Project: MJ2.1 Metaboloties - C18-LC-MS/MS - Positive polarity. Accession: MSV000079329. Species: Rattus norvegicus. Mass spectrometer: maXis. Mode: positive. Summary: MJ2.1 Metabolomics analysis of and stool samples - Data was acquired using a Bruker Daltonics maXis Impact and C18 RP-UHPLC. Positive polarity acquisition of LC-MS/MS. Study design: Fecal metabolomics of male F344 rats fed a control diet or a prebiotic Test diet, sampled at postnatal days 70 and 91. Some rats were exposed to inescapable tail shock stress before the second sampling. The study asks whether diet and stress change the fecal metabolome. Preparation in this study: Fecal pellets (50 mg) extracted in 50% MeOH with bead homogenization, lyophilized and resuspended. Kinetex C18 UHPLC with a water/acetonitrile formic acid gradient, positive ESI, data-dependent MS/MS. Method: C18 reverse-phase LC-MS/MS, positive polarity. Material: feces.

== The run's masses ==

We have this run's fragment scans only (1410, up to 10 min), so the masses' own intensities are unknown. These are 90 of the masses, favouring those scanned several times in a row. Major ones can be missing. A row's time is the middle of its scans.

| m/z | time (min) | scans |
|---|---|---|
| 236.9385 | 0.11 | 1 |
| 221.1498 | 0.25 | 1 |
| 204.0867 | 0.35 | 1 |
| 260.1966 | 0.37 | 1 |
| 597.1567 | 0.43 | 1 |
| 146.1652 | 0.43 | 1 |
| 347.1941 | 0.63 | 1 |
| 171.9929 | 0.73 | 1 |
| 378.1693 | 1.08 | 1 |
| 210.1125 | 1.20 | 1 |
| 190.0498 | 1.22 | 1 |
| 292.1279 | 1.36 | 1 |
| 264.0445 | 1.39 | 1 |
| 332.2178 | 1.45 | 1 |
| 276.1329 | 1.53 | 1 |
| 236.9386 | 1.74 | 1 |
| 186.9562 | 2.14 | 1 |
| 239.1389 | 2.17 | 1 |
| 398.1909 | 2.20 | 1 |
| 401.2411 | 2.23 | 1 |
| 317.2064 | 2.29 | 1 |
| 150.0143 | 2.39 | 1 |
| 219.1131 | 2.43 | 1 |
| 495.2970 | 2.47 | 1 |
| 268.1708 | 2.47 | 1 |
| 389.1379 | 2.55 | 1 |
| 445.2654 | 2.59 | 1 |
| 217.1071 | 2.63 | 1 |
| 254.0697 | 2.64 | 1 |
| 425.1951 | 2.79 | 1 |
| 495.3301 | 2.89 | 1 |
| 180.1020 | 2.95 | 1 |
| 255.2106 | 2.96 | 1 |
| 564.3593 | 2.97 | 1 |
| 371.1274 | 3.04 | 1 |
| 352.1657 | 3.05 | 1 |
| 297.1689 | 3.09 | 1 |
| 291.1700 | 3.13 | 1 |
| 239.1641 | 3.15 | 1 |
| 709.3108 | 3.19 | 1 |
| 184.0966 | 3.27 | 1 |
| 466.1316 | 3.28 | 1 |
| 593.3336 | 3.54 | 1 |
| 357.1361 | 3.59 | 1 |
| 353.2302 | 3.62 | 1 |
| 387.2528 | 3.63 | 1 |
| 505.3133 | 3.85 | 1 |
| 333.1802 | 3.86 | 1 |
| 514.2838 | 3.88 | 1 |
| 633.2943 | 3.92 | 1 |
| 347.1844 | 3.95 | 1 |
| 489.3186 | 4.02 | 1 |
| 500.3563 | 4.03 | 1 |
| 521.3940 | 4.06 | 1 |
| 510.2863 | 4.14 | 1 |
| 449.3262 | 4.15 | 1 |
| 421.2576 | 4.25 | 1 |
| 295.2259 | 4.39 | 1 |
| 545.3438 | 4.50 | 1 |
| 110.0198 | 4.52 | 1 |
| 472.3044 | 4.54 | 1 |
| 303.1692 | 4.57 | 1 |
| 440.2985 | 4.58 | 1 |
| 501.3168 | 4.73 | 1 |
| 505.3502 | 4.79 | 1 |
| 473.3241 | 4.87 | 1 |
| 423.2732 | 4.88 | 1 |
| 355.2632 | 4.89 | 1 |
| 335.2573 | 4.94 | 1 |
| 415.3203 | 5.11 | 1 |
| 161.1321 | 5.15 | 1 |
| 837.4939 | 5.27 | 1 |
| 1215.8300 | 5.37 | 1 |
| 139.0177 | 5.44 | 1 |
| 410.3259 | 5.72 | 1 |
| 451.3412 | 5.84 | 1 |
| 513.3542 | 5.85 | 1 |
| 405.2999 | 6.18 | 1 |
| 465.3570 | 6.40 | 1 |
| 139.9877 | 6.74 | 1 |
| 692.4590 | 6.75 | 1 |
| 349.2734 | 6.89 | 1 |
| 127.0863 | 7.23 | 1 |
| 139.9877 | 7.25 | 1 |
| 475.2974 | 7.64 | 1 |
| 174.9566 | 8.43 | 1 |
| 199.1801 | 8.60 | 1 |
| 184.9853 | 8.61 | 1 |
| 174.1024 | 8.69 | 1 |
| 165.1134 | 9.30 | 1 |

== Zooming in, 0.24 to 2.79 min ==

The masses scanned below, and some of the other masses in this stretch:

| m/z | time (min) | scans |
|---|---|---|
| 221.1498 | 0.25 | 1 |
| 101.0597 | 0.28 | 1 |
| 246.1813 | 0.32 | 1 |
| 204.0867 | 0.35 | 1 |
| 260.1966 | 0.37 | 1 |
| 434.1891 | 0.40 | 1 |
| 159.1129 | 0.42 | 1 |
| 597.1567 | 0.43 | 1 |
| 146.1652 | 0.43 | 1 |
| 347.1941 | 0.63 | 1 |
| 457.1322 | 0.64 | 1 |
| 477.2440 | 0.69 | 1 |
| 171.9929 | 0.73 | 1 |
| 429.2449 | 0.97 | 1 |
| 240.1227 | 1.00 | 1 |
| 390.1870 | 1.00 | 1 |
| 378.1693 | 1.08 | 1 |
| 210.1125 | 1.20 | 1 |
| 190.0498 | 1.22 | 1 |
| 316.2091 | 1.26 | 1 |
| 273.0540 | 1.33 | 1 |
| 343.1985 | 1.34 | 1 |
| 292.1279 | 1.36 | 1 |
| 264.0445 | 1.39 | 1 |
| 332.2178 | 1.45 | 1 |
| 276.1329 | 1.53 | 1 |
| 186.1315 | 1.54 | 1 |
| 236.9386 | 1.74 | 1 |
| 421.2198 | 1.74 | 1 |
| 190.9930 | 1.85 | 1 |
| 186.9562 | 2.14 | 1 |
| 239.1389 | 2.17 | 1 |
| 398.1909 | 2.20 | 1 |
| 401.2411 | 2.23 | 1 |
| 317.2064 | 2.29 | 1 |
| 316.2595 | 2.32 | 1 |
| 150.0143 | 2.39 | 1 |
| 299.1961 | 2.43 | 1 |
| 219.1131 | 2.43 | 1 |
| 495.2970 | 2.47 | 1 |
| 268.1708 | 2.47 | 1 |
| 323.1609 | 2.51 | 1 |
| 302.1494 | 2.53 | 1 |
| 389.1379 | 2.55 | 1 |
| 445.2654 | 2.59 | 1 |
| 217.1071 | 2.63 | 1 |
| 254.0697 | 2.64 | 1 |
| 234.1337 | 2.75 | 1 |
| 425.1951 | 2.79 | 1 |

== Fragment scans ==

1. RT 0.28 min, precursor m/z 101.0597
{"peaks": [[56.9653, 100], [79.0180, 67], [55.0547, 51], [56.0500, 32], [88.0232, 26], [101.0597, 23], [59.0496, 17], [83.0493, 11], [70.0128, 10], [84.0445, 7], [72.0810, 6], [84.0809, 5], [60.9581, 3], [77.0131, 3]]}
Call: Tentative composition C5H9O2+. Much of the strong signal is not assigned to this ion.

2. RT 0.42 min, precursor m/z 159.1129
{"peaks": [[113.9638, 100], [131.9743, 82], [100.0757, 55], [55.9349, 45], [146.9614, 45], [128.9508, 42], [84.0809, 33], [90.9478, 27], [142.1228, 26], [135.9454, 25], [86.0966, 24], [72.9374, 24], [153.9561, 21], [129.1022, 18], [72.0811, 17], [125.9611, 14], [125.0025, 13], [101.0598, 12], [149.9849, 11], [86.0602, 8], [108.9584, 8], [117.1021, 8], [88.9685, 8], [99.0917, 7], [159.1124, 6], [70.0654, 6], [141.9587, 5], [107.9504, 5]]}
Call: Likely formula C7H14N2O2 ([M+H]+, ion C7H15N2O2+). Much of the strong signal is not assigned to this ion.

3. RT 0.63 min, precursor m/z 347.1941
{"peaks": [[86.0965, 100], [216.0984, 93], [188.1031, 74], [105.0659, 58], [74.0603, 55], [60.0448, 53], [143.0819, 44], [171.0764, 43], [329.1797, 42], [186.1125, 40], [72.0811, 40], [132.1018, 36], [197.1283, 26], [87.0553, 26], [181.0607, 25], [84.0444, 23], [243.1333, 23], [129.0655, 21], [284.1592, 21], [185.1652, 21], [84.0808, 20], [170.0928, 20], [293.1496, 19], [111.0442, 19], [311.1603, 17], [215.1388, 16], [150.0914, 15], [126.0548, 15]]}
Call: [M+H]+ of C14H26N4O6; a weak lead is Ser-Gln-Ile, CCC(C)C(NC(=O)C(CCC(N)=O)NC(=O)C(N)CO)C(=O)O or something close to it. (p = 0.51).
Possible structures for C14H26N4O6 [M+H]+ (probability): Ser-Gln-Ile, CCC(C)C(NC(=O)C(CCC(N)=O)NC(=O)C(N)CO)C(=O)O (12%) | Gln-Ser-Ile, CCC(C)C(NC(=O)C(CO)NC(=O)C(N)CCC(N)=O)C(=O)O (5%) | Ser-Gln-Leu, CC(C)CC(NC(=O)C(CCC(N)=O)NC(=O)C(N)CO)C(=O)O (4%) | Gln-Ser-Leu, CC(C)CC(NC(=O)C(CO)NC(=O)C(N)CCC(N)=O)C(=O)O (3%) | not listed (76%)
Peak assignments: 284.1592 = C13H22N3O4+ | 243.1333 = C11H19N2O4+ | 216.0984 = C8H14N3O4+ | 215.1388 = C10H19N2O3+ | 197.1283 = C10H17N2O2+ | 188.1031 = C7H14N3O3+ | 186.1125 = C9H16NO3+ | 185.1652 = C10H21N2O+ | 181.0607 = C8H9N2O3+ | 171.0764 = C7H11N2O3+ | 170.0928 = C7H12N3O2+ | 150.0914 = C9H12NO+ | 143.0819 = C6H11N2O2+ | 132.1018 = C6H14NO2+ | 129.0655 = C5H9N2O2+ | 126.0548 = C6H8NO2+ | 111.0442 = C6H7O2+ | 105.0659 = C3H9N2O2+ | 87.0553 = C3H7N2O+ | 86.0965 = C5H12N+ | 84.0808 = C5H10N+ | 84.0444 = C4H6NO+ | 74.0603 = C3H8NO+ | 72.0811 = C4H10N+ | 60.0448 = C2H6NO+

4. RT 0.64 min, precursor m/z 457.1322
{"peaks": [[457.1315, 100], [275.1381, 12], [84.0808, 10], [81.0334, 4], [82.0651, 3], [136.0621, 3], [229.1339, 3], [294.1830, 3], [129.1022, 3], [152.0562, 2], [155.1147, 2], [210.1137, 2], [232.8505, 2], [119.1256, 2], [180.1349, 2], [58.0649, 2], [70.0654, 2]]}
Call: Low-mass fragments fit 84.0808 C5H10N+, 82.0651 C5H8N+, 70.0654 C4H8N+, 58.0649 C3H8N+. Commonly read as 84.0808 (lysine or pipecolate immonium), though other structures fit.

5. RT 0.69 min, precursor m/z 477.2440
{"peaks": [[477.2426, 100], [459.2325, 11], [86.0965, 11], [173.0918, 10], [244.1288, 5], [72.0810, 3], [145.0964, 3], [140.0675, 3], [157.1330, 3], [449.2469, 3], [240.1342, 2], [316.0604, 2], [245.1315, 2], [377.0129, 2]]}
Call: Mass differences fit H2O to 459.2325. Low-mass fragments fit 173.0918 C7H13N2O3+, 145.0964 C6H13N2O2+, 86.0965 C5H12N+, 72.0810 C4H10N+. Commonly read as 86.0965 (leucine or isoleucine immonium), though other structures fit.

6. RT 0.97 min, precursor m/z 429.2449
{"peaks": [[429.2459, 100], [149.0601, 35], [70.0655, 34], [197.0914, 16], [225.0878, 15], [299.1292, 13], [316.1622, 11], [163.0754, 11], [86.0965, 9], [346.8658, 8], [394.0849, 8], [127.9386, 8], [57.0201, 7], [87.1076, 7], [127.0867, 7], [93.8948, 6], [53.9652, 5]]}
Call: Tentative composition C18H33N6O6+. This scan alone may not settle the call. (p = 0.71).
Peak assignments: 429.2459 = C18H33N6O6+ precursor | 316.1622 = C12H22N5O5+ | 197.0914 = C9H13N2O3+ | 163.0754 = C10H11O2+ | 149.0601 = C9H9O2+ | 127.0867 = C6H11N2O+ | 86.0965 = C5H12N+ | 70.0655 = C4H8N+

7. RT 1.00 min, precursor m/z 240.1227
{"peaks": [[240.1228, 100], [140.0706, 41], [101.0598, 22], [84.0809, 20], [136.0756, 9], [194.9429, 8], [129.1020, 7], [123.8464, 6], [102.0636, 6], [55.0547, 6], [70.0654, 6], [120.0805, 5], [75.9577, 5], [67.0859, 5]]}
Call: Tentative composition C12H18NO4+. (p = 0.55).
Peak assignments: 240.1228 = C12H18NO4+ precursor | 140.0706 = C7H10NO2+ | 136.0756 = C8H10NO+ | 120.0805 = C8H10N+ | 101.0598 = C5H9O2+ | 84.0809 = C5H10N+ | 70.0654 = C4H8N+ | 55.0547 = C4H7+

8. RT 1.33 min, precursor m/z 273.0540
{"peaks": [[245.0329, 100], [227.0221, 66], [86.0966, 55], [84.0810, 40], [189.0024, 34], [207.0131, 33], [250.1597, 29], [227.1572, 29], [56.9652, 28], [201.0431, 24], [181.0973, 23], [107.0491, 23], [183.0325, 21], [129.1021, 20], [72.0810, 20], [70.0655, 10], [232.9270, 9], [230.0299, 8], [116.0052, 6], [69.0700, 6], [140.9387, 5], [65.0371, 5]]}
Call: Low-mass fragments fit 84.0810 C5H10N+, 72.0810 C4H10N+, 70.0655 C4H8N+, 69.0700 C5H9+. Commonly read as 84.0810 (lysine or pipecolate immonium), though other structures fit.

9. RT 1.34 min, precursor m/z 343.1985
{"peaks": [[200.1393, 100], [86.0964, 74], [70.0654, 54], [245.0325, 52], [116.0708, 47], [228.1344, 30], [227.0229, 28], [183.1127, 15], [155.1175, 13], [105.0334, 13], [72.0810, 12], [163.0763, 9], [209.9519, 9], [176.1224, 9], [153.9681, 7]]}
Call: Likely formula C15H26N4O5 ([M+H]+, ion C15H27N4O5+). (p = 0.96). Likely class: Carboxylic acids and derivatives.
Possible structures for C15H26N4O5 [M+H]+ (probability): Asn-Ile-Pro, CCC(C)C(NC(=O)C(N)CC(N)=O)C(=O)N1CCCC1C(=O)O (27%) | Asn-Leu-Pro, CC(C)CC(NC(=O)C(N)CC(N)=O)C(=O)N1CCCC1C(=O)O (9%) | not listed (64%)
Peak assignments: 228.1344 = C10H18N3O3+ | 200.1393 = C9H18N3O2+ | 183.1127 = C9H15N2O2+ | 163.0763 = C10H11O2+ | 155.1175 = C8H15N2O+ | 116.0708 = C5H10NO2+ | 105.0334 = C7H5O+ | 86.0964 = C5H12N+ | 72.0810 = C4H10N+ | 70.0654 = C4H8N+

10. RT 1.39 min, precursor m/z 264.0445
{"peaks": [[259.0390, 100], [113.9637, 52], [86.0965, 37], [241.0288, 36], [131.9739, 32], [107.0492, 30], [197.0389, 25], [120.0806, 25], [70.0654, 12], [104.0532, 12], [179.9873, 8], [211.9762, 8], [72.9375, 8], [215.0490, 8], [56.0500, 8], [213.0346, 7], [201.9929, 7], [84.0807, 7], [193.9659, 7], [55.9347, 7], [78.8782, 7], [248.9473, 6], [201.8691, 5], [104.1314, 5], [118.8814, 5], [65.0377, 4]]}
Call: Low-mass fragments fit 107.0492 C7H7O+, 56.0500 C3H6N+.

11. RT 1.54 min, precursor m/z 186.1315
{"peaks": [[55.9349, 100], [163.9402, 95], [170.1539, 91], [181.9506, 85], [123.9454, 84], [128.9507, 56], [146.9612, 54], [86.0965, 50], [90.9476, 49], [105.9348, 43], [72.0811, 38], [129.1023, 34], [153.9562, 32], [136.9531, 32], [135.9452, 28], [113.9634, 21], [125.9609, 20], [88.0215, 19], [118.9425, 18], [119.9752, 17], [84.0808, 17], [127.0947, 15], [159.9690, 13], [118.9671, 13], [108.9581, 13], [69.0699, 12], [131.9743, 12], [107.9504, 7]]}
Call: Low-mass fragments fit 86.0965 C5H12N+, 84.0808 C5H10N+, 72.0811 C4H10N+, 69.0699 C5H9+. Commonly read as 86.0965 (leucine or isoleucine immonium), 84.0808 (lysine or pipecolate immonium), though other structures fit.

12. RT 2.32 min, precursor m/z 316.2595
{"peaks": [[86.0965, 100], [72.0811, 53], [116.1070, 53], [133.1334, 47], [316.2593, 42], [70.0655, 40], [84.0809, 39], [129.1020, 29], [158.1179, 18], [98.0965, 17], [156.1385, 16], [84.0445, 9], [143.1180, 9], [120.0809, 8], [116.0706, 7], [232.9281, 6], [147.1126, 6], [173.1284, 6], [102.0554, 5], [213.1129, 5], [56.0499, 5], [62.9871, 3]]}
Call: Likely formula C16H33N3O3 ([M+H]+, ion C16H34N3O3+). This scan alone may not settle the call. (p = 0.77).
Peak assignments: 316.2593 = C16H34N3O3+ precursor | 173.1284 = C8H17N2O2+ | 158.1179 = C8H16NO2+ | 156.1385 = C9H18NO+ | 147.1126 = C6H15N2O2+ | 143.1180 = C7H15N2O+ | 133.1334 = C6H17N2O+ | 129.1020 = C6H13N2O+ | 120.0809 = C8H10N+ | 116.1070 = C6H14NO+ | 116.0706 = C5H10NO2+ | 102.0554 = C4H8NO2+ | 98.0965 = C6H12N+ | 86.0965 = C5H12N+ | 84.0809 = C5H10N+ | 84.0445 = C4H6NO+ | 72.0811 = C4H10N+ | 70.0655 = C4H8N+ | 56.0499 = C3H6N+

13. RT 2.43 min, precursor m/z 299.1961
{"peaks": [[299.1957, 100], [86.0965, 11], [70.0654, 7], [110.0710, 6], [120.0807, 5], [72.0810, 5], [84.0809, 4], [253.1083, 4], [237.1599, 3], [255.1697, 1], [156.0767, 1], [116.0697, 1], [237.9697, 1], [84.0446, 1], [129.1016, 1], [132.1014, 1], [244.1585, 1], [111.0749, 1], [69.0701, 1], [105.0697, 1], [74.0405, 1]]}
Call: Tentative composition C15H27N2O4+. (p = 0.68).
Peak assignments: 299.1957 = C15H27N2O4+ precursor | 255.1697 = C13H23N2O3+ | 237.1599 = C13H21N2O2+ | 132.1014 = C6H14NO2+ | 129.1016 = C6H13N2O+ | 120.0807 = C8H10N+ | 116.0697 = C5H10NO2+ | 105.0697 = C8H9+ | 86.0965 = C5H12N+ | 84.0809 = C5H10N+ | 84.0446 = C4H6NO+ | 72.0810 = C4H10N+ | 70.0654 = C4H8N+ | 69.0701 = C5H9+

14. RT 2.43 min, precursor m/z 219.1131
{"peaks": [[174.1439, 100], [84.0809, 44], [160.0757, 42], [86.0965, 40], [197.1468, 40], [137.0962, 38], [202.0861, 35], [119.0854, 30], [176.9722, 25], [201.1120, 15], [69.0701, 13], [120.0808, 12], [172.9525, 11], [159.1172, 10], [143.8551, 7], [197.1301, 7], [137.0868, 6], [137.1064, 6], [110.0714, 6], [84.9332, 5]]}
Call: Tentative composition C12H15N2O2+.

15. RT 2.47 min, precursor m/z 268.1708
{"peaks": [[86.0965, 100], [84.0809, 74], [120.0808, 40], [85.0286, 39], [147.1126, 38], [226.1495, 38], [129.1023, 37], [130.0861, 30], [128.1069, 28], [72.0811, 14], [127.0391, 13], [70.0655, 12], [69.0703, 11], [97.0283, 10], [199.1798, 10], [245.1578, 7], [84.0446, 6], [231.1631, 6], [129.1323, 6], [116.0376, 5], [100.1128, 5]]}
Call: Ranked ion formulas (unconfirmed): C18H22NO+, score 0.16. Low-mass fragments fit 120.0808 C8H10N+, 100.1128 C6H14N+, 86.0965 C5H12N+, 84.0809 C5H10N+, 84.0446 C4H6NO+, 72.0811 C4H10N+, 70.0655 C4H8N+, 69.0703 C5H9+. Commonly read as 120.0808 (phenylalanine immonium), 86.0965 (leucine or isoleucine immonium), 84.0809 (lysine or pipecolate immonium), though other structures fit.

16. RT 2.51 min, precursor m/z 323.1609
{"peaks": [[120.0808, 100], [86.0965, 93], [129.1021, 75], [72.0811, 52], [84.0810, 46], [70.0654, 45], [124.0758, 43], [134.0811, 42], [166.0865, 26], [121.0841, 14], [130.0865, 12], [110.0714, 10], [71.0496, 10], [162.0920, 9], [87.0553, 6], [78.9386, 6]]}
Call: Ranked ion formulas (unconfirmed): C16H23N2O5+, score 0.33. Mass differences fit C8H13NO5 to 120.0808. Low-mass fragments fit 134.0811 C5H12NO3+, 130.0865 C6H12NO2+, 124.0758 C7H10NO+, 120.0808 C8H10N+, 87.0553 C3H7N2O+, 86.0965 C5H12N+, 84.0810 C5H10N+, 72.0811 C4H10N+, 71.0496 C4H7O+, 70.0654 C4H8N+. Commonly read as 120.0808 (phenylalanine immonium), 86.0965 (leucine or isoleucine immonium), 84.0810 (lysine or pipecolate immonium), though other structures fit.

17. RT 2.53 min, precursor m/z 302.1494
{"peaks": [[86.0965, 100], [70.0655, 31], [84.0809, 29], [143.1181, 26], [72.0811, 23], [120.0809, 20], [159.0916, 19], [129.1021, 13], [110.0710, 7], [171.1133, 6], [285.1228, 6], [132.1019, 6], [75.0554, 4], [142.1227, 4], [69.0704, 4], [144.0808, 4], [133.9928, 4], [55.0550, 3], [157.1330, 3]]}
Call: [M+H]+ of C16H19N3O3; a weak lead is trp-pro, NC(Cc1c[nH]c2ccccc12)C(=O)N1CCCC1C(=O)O or something close to it. (p = 0.69). Likely class: Carboxylic acids and derivatives. This scan alone may not settle the call.
Peak assignments: 285.1228 = C16H17N2O3+ | 171.1133 = C8H15N2O2+ | 159.0916 = C10H11N2+ | 143.1181 = C7H15N2O+ | 142.1227 = C8H16NO+ | 132.1019 = C6H14NO2+ | 129.1021 = C6H13N2O+ | 120.0809 = C8H10N+ | 110.0710 = C5H8N3+ | 86.0965 = C5H12N+ | 84.0809 = C5H10N+ | 75.0554 = C2H7N2O+ | 72.0811 = C4H10N+ | 70.0655 = C4H8N+

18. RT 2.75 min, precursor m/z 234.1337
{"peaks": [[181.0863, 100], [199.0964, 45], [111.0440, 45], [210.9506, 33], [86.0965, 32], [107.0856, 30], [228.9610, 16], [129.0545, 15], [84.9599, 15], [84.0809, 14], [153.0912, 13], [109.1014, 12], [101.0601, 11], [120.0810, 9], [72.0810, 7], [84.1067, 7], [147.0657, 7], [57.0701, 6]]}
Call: Tentative composition C10H20NO5+. (p = 0.74).
Peak assignments: 199.0964 = C10H15O4+ | 181.0863 = C10H13O3+ | 153.0912 = C9H13O2+ | 147.0657 = C6H11O4+ | 129.0545 = C6H9O3+ | 120.0810 = C8H10N+ | 111.0440 = C6H7O2+ | 109.1014 = C8H13+ | 107.0856 = C8H11+ | 101.0601 = C5H9O2+ | 86.0965 = C5H12N+ | 84.0809 = C5H10N+ | 72.0810 = C4H10N+ | 57.0701 = C4H9+

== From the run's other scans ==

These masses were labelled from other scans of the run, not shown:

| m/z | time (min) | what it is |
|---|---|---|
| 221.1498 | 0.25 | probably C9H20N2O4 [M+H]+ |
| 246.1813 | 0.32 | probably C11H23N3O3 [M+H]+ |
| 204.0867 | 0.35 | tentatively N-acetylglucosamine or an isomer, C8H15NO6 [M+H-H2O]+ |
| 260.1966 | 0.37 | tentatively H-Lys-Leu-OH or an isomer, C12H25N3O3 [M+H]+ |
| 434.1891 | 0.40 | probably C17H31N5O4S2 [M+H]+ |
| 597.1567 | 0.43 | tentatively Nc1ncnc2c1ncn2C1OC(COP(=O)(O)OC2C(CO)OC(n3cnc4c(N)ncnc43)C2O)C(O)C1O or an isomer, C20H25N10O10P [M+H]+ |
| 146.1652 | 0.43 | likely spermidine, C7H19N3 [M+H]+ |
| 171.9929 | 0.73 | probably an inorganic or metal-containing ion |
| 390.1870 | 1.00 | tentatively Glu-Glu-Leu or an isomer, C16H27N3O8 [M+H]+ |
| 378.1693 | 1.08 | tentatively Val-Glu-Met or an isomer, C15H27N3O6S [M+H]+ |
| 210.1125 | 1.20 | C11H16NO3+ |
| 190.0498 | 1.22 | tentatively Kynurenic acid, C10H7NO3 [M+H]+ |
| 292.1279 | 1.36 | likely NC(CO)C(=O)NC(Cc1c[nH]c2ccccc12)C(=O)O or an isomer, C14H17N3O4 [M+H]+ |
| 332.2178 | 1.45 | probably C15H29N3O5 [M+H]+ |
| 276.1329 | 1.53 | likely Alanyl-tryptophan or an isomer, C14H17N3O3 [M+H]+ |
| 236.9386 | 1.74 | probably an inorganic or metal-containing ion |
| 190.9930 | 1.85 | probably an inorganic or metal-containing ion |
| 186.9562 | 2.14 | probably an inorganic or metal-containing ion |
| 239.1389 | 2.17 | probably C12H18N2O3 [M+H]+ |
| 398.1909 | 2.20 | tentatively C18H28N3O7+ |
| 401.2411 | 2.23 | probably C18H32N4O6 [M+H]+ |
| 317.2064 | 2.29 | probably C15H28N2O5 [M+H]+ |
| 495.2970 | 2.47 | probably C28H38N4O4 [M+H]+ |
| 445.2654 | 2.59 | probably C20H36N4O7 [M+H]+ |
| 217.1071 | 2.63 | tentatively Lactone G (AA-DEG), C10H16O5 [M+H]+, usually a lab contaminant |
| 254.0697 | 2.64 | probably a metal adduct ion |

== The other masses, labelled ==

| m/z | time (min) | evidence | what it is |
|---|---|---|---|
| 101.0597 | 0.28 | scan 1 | tentatively C5H9O2+ (the spectrum may be mixed) |
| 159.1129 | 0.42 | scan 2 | probably C7H14N2O2 [M+H]+ (the spectrum may be mixed) |
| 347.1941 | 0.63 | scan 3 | tentatively Ser-Gln-Ile or an isomer, C14H26N4O6 [M+H]+ |
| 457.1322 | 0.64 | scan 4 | unlabelled |
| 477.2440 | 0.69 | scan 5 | unlabelled |
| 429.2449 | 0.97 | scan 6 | tentatively C18H33N6O6+ |
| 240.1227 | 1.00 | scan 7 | tentatively C12H18NO4+ |
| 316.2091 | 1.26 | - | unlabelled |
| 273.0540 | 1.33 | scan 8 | unlabelled |
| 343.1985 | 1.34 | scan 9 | probably C15H26N4O5 [M+H]+ |
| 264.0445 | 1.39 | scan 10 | unlabelled |
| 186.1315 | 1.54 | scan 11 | unlabelled |
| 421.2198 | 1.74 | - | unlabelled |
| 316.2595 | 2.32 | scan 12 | probably C16H33N3O3 [M+H]+ |
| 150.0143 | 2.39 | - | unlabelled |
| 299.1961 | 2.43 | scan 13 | tentatively C15H27N2O4+ |
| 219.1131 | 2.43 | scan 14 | tentatively C12H15N2O2+ |
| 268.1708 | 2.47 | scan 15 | unlabelled |
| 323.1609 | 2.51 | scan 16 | unlabelled |
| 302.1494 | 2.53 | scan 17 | tentatively trp-pro or an isomer, C16H19N3O3 [M+H]+ |
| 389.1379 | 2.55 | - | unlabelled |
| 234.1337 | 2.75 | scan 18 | tentatively C10H20NO5+ |
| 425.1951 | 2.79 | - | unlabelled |